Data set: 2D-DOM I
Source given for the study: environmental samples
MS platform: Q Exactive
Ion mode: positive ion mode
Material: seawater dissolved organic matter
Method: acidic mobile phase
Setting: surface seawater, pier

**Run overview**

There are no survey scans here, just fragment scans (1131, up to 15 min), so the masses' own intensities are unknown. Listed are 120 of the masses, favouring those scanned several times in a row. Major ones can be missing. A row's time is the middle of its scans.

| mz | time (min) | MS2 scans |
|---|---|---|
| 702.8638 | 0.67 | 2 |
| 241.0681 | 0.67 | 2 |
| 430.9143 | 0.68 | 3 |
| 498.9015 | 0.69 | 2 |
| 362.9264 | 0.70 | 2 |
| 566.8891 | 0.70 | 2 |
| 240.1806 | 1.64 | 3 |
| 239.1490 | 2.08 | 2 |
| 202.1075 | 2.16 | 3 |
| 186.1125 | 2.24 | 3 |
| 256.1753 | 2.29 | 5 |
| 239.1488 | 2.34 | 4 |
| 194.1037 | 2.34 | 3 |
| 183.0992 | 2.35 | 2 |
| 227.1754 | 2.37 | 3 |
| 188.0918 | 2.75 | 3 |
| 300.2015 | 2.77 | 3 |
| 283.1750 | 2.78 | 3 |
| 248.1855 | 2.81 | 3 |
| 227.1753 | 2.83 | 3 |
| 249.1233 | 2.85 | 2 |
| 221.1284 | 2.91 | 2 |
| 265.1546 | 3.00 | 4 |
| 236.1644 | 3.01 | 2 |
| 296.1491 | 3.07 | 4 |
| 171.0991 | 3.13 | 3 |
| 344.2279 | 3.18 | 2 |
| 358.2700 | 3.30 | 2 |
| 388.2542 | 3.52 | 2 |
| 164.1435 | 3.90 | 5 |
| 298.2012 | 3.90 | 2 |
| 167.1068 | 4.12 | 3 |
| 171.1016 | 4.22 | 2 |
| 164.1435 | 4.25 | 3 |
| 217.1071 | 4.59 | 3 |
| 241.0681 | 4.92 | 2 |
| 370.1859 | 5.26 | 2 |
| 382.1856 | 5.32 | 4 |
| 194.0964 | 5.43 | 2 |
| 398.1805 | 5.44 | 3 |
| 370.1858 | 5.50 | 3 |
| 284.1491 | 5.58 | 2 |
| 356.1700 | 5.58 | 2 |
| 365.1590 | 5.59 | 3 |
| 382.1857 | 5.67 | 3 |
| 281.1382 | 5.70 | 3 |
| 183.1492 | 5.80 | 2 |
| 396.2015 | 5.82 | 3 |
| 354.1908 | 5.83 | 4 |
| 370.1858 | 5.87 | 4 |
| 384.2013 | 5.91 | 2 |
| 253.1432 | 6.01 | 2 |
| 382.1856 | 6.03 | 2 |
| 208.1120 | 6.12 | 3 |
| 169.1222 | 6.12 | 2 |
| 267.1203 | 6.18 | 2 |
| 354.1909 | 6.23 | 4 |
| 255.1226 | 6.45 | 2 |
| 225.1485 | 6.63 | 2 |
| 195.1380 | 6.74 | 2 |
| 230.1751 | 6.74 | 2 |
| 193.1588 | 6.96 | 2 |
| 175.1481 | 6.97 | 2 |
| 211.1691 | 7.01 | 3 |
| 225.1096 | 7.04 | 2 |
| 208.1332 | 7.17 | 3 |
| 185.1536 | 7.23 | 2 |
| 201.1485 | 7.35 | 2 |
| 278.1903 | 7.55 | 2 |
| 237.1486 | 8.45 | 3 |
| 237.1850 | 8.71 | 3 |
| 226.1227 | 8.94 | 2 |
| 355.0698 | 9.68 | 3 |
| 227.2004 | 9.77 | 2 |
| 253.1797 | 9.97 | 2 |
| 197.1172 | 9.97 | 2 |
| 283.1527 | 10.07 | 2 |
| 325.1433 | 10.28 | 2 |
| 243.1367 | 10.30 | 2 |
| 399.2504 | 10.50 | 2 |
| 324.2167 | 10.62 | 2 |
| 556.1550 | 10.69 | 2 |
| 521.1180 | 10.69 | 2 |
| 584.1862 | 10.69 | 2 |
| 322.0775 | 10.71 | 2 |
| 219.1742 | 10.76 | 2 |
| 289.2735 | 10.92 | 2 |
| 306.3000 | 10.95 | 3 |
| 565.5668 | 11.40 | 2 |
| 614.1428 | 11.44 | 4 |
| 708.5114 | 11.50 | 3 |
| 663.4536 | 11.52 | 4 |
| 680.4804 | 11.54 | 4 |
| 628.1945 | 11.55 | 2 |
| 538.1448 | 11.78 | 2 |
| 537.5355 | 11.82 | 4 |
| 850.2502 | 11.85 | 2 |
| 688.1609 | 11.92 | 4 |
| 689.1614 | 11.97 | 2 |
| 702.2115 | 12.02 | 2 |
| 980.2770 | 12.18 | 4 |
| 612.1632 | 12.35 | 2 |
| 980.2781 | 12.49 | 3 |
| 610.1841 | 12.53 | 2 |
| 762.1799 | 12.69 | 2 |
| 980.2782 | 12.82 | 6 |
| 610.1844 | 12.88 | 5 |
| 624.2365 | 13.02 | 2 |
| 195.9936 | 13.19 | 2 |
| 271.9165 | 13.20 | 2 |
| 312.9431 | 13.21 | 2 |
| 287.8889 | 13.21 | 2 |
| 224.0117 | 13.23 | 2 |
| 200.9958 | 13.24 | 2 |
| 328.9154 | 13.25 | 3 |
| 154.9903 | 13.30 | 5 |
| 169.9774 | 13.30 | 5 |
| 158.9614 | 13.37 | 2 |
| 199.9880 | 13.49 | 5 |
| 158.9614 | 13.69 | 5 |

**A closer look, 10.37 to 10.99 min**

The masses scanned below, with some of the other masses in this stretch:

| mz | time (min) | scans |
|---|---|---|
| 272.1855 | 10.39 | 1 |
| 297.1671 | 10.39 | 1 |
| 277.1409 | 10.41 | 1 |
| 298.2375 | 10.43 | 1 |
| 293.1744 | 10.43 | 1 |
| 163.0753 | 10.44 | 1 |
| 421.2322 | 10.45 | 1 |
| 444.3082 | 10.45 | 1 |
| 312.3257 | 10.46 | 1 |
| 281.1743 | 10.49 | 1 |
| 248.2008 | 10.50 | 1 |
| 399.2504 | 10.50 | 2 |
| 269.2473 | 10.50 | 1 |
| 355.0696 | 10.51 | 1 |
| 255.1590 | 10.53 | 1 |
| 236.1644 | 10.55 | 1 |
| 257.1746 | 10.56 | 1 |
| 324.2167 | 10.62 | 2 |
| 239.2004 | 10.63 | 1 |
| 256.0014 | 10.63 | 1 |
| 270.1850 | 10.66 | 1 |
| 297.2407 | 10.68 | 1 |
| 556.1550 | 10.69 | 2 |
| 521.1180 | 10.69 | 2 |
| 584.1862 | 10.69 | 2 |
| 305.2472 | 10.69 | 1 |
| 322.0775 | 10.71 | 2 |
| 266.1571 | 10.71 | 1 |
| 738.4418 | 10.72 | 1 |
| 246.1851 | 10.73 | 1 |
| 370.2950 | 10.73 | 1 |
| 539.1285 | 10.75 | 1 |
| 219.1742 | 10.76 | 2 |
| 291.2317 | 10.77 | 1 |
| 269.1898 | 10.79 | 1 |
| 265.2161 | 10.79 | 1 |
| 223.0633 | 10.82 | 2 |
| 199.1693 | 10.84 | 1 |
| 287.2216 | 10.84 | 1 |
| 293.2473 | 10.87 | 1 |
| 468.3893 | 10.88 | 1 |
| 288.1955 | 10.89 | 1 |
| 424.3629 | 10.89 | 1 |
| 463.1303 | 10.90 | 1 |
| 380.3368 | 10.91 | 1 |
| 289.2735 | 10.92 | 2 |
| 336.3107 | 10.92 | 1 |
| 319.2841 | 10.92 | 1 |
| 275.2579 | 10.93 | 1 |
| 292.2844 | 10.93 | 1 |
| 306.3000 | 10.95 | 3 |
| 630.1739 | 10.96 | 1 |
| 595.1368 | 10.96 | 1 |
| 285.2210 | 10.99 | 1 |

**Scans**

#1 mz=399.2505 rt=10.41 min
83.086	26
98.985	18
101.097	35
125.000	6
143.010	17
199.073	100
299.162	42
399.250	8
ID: Level 2: Tri(butoxyethyl)phosphate | C18H39O7P | [M+H]+ | CCCCOCCOP(=O)(OCCOCCCC)OCCOCCCC.
Fragment ions: 83.086 C6H11+ | 98.985 H4O4P+ | 101.097 C6H13O+ (*CCOCCCC) | 125.000 C2H6O4P+ | 143.010 C2H8O5P+ | 199.073 C6H16O5P+ | 299.162 C12H28O6P+ (*OP(=O)(OCCOCCCC)OCCOCCCC) | 399.250 C18H40O7P+ (precursor)

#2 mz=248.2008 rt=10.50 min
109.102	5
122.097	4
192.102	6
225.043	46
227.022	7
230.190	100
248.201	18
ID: C16H26NO+; most likely C16H25NO as [M+H]+. No structure assigned. Estimated probability 0.98.
Fragment ions: 109.102 C8H13+ | 122.097 C8H12N+ | 230.190 C16H24N+ | 248.201 C16H26NO+ (precursor)

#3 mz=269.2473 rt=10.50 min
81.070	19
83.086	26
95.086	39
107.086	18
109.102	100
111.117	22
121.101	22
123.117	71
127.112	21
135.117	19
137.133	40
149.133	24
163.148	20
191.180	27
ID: C17H33O2+; most likely C17H32O2 as [M+H]+. No structure assigned. Estimated probability 0.83.
Fragment ions: 81.070 C6H9+ | 83.086 C6H11+ | 95.086 C7H11+ | 107.086 C8H11+ | 109.102 C8H13+ | 111.117 C8H15+ | 121.101 C9H13+ | 123.117 C9H15+ | 127.112 C8H15O+ | 135.117 C10H15+ | 137.133 C10H17+ | 191.180 C14H23+

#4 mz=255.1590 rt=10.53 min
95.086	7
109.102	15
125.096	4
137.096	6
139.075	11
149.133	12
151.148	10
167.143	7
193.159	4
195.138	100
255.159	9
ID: C14H23O4+; most likely C14H22O4 as [M+H]+. No structure assigned. Estimated probability 0.91.
Fragment ions: 95.086 C7H11+ | 109.102 C8H13+ | 125.096 C8H13O+ | 137.096 C9H13O+ | 139.075 C8H11O2+ | 149.133 C11H17+ | 151.148 C11H19+ | 167.143 C11H19O+ | 193.159 C13H21O+ | 195.138 C12H19O2+ | 255.159 C14H23O4+ (precursor)

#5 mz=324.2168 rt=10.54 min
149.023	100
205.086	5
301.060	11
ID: C18H30NO4+; most likely C18H26O4 as [M+NH4]+. No structure assigned. Estimated probability 0.94.
Ranked candidates for C18H26O4 [M+NH4]+: 0.11 1-O-butyl 2-O-hexyl benzene-1,2-dicarboxylate, CCCCCCOC(=O)c1ccccc1C(=O)OCCCC | 0.03 Dipentyl phthalate, CCCCCOC(=O)c1ccccc1C(=O)OCCCCC | 0.86 other
Fragment ions: 149.023 C8H5O3+

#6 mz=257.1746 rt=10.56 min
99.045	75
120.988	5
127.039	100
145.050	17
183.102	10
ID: C14H25O4+; most likely C14H24O4 as [M+H]+. No structure assigned. Estimated probability 0.98.
Fragment ions: 99.045 C5H7O2+ | 127.039 C6H7O3+ | 145.050 C6H9O4+ | 183.102 C10H15O3+

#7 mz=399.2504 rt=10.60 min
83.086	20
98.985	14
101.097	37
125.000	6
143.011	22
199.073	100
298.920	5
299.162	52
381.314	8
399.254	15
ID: [M+H]+ of Tri(butoxyethyl)phosphate (C18H39O7P); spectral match. CCCCOCCOP(=O)(OCCOCCCC)OCCOCCCC.
Fragment ions: 83.086 C6H11+ | 98.985 H4O4P+ | 101.097 C6H13O+ (*CCOCCCC) | 125.000 C2H6O4P+ | 143.011 C2H8O5P+ | 199.073 C6H16O5P+ | 299.162 C12H28O6P+ (*OP(=O)(OCCOCCCC)OCCOCCCC) | 399.254 C18H40O7P+ (precursor)

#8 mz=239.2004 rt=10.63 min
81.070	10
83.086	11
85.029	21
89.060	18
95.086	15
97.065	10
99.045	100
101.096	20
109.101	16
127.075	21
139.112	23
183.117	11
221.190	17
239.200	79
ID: Composition C15H27O2+; not identified further. Estimated probability 1.00.
Fragment ions: 81.070 C6H9+ | 83.086 C6H11+ | 85.029 C4H5O2+ | 95.086 C7H11+ | 97.065 C6H9O+ | 99.045 C5H7O2+ | 101.096 C6H13O+ | 109.101 C8H13+ | 127.075 C7H11O2+ | 139.112 C9H15O+ | 221.190 C15H25O+ | 239.200 C15H27O2+ (precursor)

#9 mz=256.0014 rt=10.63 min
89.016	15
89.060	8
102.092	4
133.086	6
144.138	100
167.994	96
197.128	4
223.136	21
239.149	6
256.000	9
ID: Not annotated.

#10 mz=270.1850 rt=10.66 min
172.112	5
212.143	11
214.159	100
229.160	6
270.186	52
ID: C18H24NO+; most likely C18H23NO as [M+H]+. No structure assigned. Estimated probability 0.87. Class: Indoles and derivatives.
Fragment ions: 172.112 C12H14N+ | 212.143 C15H18N+ | 214.159 C15H20N+ | 229.160 C16H21O+ | 270.186 C18H24NO+ (precursor)

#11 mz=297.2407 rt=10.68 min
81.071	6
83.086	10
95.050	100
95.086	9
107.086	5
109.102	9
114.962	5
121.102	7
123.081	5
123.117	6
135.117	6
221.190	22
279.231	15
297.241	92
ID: Losses from the precursor: H2O to 279.231. Small ions: 95.086 C7H11+, 95.050 C6H7O+.

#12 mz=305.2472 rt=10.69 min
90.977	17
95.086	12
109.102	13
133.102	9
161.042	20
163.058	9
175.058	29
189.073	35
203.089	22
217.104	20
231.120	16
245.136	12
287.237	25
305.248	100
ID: C20H33O2+; most likely C20H32O2 as [M+H]+. No structure assigned.

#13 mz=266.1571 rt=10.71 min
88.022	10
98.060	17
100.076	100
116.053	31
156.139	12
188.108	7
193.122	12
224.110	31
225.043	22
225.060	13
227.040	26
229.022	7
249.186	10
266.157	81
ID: Composition C15H24NOS+; not identified further. Estimated probability 0.92.
Fragment ions: 88.022 C3H6NS+ | 98.060 C5H8NO+ | 100.076 C5H10NO+ | 116.053 C5H10NS+ | 156.139 C9H18NO+ | 188.108 C12H14NO+ | 224.110 C12H18NOS+ | 266.157 C15H24NOS+ (precursor)

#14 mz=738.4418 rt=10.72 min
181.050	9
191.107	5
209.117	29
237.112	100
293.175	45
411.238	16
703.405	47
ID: Formula candidates: C39H64NO12+, score 0.84. If C39H64NO12+: assigned ions: 703.405 C39H59O11+, 411.238 C22H35O7+, 293.175 C17H25O4+, 237.112 C13H17O4+, 209.117 C12H17O3+, 191.107 C12H15O2+, 181.050 C9H9O4+. Losses from the precursor: H2O + NH3 to 703.405.

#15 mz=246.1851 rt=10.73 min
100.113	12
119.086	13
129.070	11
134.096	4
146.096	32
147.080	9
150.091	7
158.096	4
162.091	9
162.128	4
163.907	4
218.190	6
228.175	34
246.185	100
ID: Composition C16H24NO+; not identified further. Estimated probability 0.95.
Fragment ions: 100.113 C6H14N+ | 119.086 C9H11+ | 129.070 C10H9+ | 134.096 C9H12N+ | 146.096 C10H12N+ | 147.080 C10H11O+ | 150.091 C9H12NO+ | 162.091 C10H12NO+ | 162.128 C11H16N+ | 218.190 C15H24N+ | 228.175 C16H22N+ | 246.185 C16H24NO+ (precursor)

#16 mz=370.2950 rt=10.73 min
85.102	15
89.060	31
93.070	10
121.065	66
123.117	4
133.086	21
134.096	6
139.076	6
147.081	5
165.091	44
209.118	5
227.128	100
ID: C21H40NO4+; most likely C21H36O4 as [M+NH4]+. No structure assigned. Estimated probability 0.99. Class: Phenol ethers.
Ranked candidates for C21H36O4 [M+NH4]+: 0.29 CCCCCCC(C)(C)c1ccc(OCCOCCOCCO)cc1 | 0.71 other
Fragment ions: 85.102 C6H13+ | 93.070 C7H9+ | 121.065 C8H9O+ | 123.117 C9H15+ | 139.076 C8H11O2+ | 147.081 C10H11O+ | 165.091 C10H13O2+ | 227.128 C12H19O4+

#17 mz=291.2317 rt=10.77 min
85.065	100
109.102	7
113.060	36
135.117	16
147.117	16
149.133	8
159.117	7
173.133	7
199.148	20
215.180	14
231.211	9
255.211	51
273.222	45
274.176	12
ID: C19H31O2+; most likely C19H30O2 as [M+H]+. No structure assigned. Estimated probability 0.75.
Fragment ions: 85.065 C5H9O+ | 109.102 C8H13+ | 113.060 C6H9O2+ | 135.117 C10H15+ | 147.117 C11H15+ | 149.133 C11H17+ | 159.117 C12H15+ | 173.133 C13H17+ | 215.180 C16H23+ | 231.211 C17H27+ | 255.211 C19H27+ | 273.222 C19H29O+

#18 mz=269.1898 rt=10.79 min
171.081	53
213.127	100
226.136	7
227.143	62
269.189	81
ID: Composition C19H25O+; not identified further. Estimated probability 1.00.
Fragment ions: 171.081 C12H11O+ | 213.127 C15H17O+ | 227.143 C16H19O+ | 269.189 C19H25O+ (precursor)

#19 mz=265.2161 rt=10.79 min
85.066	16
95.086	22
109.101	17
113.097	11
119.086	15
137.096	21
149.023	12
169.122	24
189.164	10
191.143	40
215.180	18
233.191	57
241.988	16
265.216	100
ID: Composition C17H29O2+; not identified further. Estimated probability 0.91.
Fragment ions: 85.066 C5H9O+ | 95.086 C7H11+ | 109.101 C8H13+ | 113.097 C7H13O+ | 119.086 C9H11+ | 137.096 C9H13O+ | 189.164 C14H21+ | 191.143 C13H19O+ | 215.180 C16H23+ | 233.191 C16H25O+ | 265.216 C17H29O2+ (precursor)

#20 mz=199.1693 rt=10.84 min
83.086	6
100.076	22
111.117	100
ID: C12H23O2+; most likely C12H22O2 as [M+H]+. No structure assigned. Estimated probability 0.97.
Ranked candidates for C12H22O2 [M+H]+: 0.21 1-Octen-3-yl butyrate, C=CC(CCCCC)OC(=O)CCC | 0.09 oct-7-enyl butanoate, C=CCCCCCCOC(=O)CCC | 0.04 [(Z)-oct-5-enyl] 2-methylpropanoate, CCC=CCCCCOC(=O)C(C)C | 0.66 other
Fragment ions: 83.086 C6H11+ | 111.117 C8H15+

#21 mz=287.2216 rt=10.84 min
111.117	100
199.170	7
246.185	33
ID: C16H31O4+; most likely C16H30O4 as [M+H]+. No structure assigned. Estimated probability 0.96.
Ranked candidates for C16H30O4 [M+H]+: 0.48 2,2,4-Trimethyl-1,3-pentadienol diisobutyrate, CC(C)C(=O)OCC(C)(C)C(OC(=O)C(C)C)C(C)C | 0.12 2,4,4-trimethylpentane-1,3-diyl bis(2-methylpropanoate), CC(C)C(=O)OCC(C)C(OC(=O)C(C)C)C(C)(C)C | 0.04 CC(COC(=O)C(C)C)CC(C)(C)COC(=O)C(C)C | 0.04 (3-butanoyloxy-2,2,4-trimethylpentyl) butanoate, CCCC(=O)OCC(C)(C)C(OC(=O)CCC)C(C)C | 0.32 other
Fragment ions: 111.117 C8H15+ | 199.170 C12H23O2+

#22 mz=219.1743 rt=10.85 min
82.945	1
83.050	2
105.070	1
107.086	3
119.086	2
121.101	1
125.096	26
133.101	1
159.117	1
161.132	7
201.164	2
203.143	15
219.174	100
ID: C15H23O+; most likely C15H22O as [M+H]+. No structure assigned. Estimated probability 0.91.
Ranked candidates for C15H22O [M+H]+: 0.14 Curlone, C=C1C=CC(C(C)CC(=O)C=C(C)C)CC1 | 0.86 other
Fragment ions: 83.050 C5H7O+ | 105.070 C8H9+ | 107.086 C8H11+ | 119.086 C9H11+ | 121.101 C9H13+ | 125.096 C8H13O+ | 133.101 C10H13+ | 159.117 C12H15+ | 161.132 C12H17+ | 201.164 C15H21+ | 203.143 C14H19O+ | 219.174 C15H23O+ (precursor)

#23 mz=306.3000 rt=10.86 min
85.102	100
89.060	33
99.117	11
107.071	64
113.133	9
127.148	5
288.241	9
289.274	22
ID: C17H40NO3+; most likely C17H36O3 as [M+NH4]+. No structure assigned. Estimated probability 0.93. Class: Organooxygen compounds.
Ranked candidates for C17H36O3 [M+NH4]+: 0.16 2-(2-tridecoxyethoxy)ethanol, CCCCCCCCCCCCCOCCOCCO | 0.08 2-[2-(11-methyldodecoxy)ethoxy]ethanol, CC(C)CCCCCCCCCCOCCOCCO | 0.03 CCC(C)CCCCCCCCCOCCOCCO (in silico) | 0.73 other
Fragment ions: 85.102 C6H13+ | 99.117 C7H15+ | 107.071 C4H11O3+ | 113.133 C8H17+ | 127.148 C9H19+ | 289.274 C17H37O3+

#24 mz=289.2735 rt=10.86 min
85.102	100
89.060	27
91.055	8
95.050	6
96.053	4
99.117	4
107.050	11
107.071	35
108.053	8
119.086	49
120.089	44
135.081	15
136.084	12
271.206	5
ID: Appears at about the same time as scan 23, and together they fit one molecule, C17H36O3, as [M+NH4]+ there and [M+H]+ here. So this ion is probably C17H37O3+.
Fragment ions: 85.102 C6H13+ | 99.117 C7H15+ | 107.071 C4H11O3+

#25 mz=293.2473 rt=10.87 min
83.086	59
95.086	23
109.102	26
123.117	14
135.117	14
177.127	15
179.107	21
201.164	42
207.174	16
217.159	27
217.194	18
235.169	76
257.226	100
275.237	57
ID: C19H33O2+; most likely C19H32O2 as [M+H]+. No structure assigned. Estimated probability 0.83.
Fragment ions: 83.086 C6H11+ | 95.086 C7H11+ | 109.102 C8H13+ | 123.117 C9H15+ | 135.117 C10H15+ | 177.127 C12H17O+ | 179.107 C11H15O2+ | 207.174 C14H23O+ | 235.169 C15H23O2+ | 257.226 C19H29+ | 275.237 C19H31O+

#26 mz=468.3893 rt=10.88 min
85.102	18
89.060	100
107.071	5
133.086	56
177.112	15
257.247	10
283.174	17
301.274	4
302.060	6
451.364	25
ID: C24H54NO7+; most likely C24H50O7 as [M+NH4]+. No structure assigned. Estimated probability 0.81. Class: Organooxygen compounds.
Ranked candidates for C24H50O7 [M+NH4]+: 0.38 Hexaethylene glycol monododecyl ether, CCCCCCCCCCCCOCCOCCOCCOCCOCCOCCO | 0.05 CCCCCCCCCCC(C)OCCOCCOCCOCCOCCOCCO (in silico) | 0.57 other
Fragment ions: 85.102 C6H13+ | 107.071 C4H11O3+ | 257.247 C16H33O2+ | 451.364 C24H51O7+

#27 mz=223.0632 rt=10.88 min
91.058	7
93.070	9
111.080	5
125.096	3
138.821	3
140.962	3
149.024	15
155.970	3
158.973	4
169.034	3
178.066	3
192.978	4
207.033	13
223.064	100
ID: Small ions: 125.096 C8H13O+, 111.080 C7H11O+, 93.070 C7H9+.

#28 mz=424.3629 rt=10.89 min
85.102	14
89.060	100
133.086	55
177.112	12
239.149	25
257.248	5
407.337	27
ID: [M+NH4]+ of C22H46O6; probably Laureth-5, CCCCCCCCCCCCOCCOCCOCCOCCOCCO or a near isomer. Estimated probability 0.82.
Fragment ions: 85.102 C6H13+ | 239.149 C10H23O6+ | 407.337 C22H47O6+

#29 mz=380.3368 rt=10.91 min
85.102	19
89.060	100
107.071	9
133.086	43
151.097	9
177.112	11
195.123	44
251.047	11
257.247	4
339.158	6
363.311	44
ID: [M+NH4]+ of C20H42O5; probably 3,6,9,12-Tetraoxatetracosan-1-ol, CCCCCCCCCCCCOCCOCCOCCOCCO or a near isomer. Estimated probability 0.83.
Fragment ions: 85.102 C6H13+ | 107.071 C4H11O3+ | 151.097 C6H15O4+ | 195.123 C8H19O5+ | 363.311 C20H43O5+

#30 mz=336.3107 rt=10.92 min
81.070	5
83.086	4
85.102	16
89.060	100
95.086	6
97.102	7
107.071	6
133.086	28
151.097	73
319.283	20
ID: [M+NH4]+ of C18H38O4; probably Triethylene Glycol Monododecyl Ether, CCCCCCCCCCCCOCCOCCOCCO or a near isomer. Estimated probability 0.72.
Fragment ions: 81.070 C6H9+ | 83.086 C6H11+ | 85.102 C6H13+ | 95.086 C7H11+ | 97.102 C7H13+ | 107.071 C4H11O3+ | 151.097 C6H15O4+

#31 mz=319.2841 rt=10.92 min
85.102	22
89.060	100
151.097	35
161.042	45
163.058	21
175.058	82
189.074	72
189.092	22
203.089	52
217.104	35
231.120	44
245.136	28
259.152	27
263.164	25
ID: Appears at about the same time as scan 30, and the two masses fit one molecule, C18H38O4, as [M+NH4]+ there and [M+H]+ here. The ion is then C18H39O4+.

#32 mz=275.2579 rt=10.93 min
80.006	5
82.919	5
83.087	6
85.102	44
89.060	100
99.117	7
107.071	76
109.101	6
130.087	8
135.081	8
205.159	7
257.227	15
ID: [M+H]+ of C16H34O3; probably 2-(2-dodecoxyethoxy)ethanol, CCCCCCCCCCCCOCCOCCO or a near isomer. Estimated probability 0.74. Class: Organooxygen compounds.
Fragment ions: 83.087 C6H11+ | 85.102 C6H13+ | 99.117 C7H15+ | 107.071 C4H11O3+ | 109.101 C8H13+

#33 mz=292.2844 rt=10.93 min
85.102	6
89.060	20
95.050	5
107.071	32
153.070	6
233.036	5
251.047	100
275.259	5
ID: Appears at about the same time as scan 32, and together they fit one molecule, C16H34O3, as [M+H]+ there and [M+NH4]+ here. The ion is then C16H38NO3+.

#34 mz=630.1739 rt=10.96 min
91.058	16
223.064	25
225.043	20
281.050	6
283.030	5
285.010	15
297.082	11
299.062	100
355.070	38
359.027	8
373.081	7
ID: Reads as siloxane background ion. Estimated probability 0.95.

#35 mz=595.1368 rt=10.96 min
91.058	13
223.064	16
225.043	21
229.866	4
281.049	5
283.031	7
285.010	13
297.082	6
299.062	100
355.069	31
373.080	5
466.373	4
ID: Reads as siloxane background ion. Estimated probability 0.95.

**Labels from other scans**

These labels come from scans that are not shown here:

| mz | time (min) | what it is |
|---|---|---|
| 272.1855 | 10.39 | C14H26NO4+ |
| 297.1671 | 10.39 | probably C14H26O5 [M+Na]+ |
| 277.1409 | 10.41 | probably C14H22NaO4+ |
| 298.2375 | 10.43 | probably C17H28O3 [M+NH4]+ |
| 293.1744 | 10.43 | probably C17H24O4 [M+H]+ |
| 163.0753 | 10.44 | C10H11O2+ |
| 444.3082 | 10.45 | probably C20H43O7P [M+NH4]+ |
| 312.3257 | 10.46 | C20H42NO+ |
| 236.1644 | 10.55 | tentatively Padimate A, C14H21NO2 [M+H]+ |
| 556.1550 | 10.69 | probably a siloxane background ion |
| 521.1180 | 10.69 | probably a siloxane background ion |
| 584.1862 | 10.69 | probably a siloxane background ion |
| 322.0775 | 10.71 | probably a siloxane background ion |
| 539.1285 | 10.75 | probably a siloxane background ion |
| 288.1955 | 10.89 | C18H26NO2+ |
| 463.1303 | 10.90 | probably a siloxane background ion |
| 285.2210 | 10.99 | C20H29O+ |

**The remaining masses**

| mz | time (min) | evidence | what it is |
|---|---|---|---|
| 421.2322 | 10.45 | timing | probably [M+Na]+ of the molecule that gives 399.2504 (putatively Tri(butoxyethyl)phosphate), usually a lab contaminant |
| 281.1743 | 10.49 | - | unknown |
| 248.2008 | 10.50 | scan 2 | probably C16H25NO [M+H]+ |
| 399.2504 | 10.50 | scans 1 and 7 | putatively Tri(butoxyethyl)phosphate, C18H39O7P [M+H]+, usually a lab contaminant |
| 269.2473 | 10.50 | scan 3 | probably C17H32O2 [M+H]+ |
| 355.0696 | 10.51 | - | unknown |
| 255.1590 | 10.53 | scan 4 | probably C14H22O4 [M+H]+ |
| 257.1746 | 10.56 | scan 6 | probably C14H24O4 [M+H]+ |
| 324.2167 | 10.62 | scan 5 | probably C18H26O4 [M+NH4]+ |
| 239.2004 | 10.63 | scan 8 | C15H27O2+ |
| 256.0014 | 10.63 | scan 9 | unknown |
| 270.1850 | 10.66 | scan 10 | probably C18H23NO [M+H]+ |
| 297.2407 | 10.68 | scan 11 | unknown |
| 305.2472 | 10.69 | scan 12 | probably C20H32O2 [M+H]+ |
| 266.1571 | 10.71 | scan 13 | C15H24NOS+ |
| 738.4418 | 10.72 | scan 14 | unknown |
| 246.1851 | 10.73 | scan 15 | C16H24NO+ |
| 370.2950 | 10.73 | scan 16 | probably C21H36O4 [M+NH4]+ |
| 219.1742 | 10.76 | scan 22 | probably C15H22O [M+H]+ |
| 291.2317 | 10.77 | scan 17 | probably C19H30O2 [M+H]+ |
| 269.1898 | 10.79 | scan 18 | C19H25O+ |
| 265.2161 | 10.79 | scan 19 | C17H29O2+ |
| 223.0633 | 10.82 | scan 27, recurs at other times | unknown (perhaps background, or a peak's tail) |
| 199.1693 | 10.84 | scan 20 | probably C12H22O2 [M+H]+ |
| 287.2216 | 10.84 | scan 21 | probably C16H30O4 [M+H]+ |
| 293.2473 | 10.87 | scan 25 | probably C19H32O2 [M+H]+ |
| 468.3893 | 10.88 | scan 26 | probably C24H50O7 [M+NH4]+, in a PEG-type series, so probably a contaminant |
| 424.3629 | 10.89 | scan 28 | likely Laureth-5 or an isomer, C22H46O6 [M+NH4]+, usually a lab contaminant |
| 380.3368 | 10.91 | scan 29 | likely 3,6,9,12-Tetraoxatetracosan-1-ol or an isomer, C20H42O5 [M+NH4]+, usually a lab contaminant |
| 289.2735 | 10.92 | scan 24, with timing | probably [M+H]+ of the molecule that gives 306.3000 (C17H36O3), in a PEG-type series, so probably a contaminant |
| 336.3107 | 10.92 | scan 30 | likely Triethylene Glycol Monododecyl Ether or an isomer, C18H38O4 [M+NH4]+, usually a lab contaminant |
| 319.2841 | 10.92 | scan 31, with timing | probably [M+H]+ of the molecule that gives 336.3107 (likely Triethylene Glycol Monododecyl Ether or an isomer), usually a lab contaminant |
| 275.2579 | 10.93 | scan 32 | likely 2-(2-dodecoxyethoxy)ethanol or an isomer, C16H34O3 [M+H]+, usually a lab contaminant |
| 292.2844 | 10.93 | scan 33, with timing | probably [M+NH4]+ of the molecule that gives 275.2579 (likely 2-(2-dodecoxyethoxy)ethanol or an isomer), usually a lab contaminant |
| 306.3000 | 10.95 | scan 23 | probably C17H36O3 [M+NH4]+, in a PEG-type series, so probably a contaminant |
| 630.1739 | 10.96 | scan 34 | probably a siloxane background ion |
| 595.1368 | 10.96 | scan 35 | probably a siloxane background ion |

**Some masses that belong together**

- At 10.50 min, 2 masses probably come from one molecule, putatively Tri(butoxyethyl)phosphate (C18H39O7P), usually a lab contaminant: 399.2504 [M+H]+ and 421.2322 [M+Na]+.
- At 10.92 min, 2 masses probably come from one molecule, likely Triethylene Glycol Monododecyl Ether or an isomer (C18H38O4), usually a lab contaminant: 336.3107 [M+NH4]+ and 319.2841 [M+H]+.
- At 10.93 min, 2 masses probably come from one molecule, likely 2-(2-dodecoxyethoxy)ethanol or an isomer (C16H34O3), usually a lab contaminant: 275.2579 [M+H]+ and 292.2844 [M+NH4]+.
- At 10.95 min, 2 masses probably come from one molecule, C17H36O3, in a PEG-type series, so probably a contaminant: 306.3000 [M+NH4]+ and 289.2735 [M+H]+.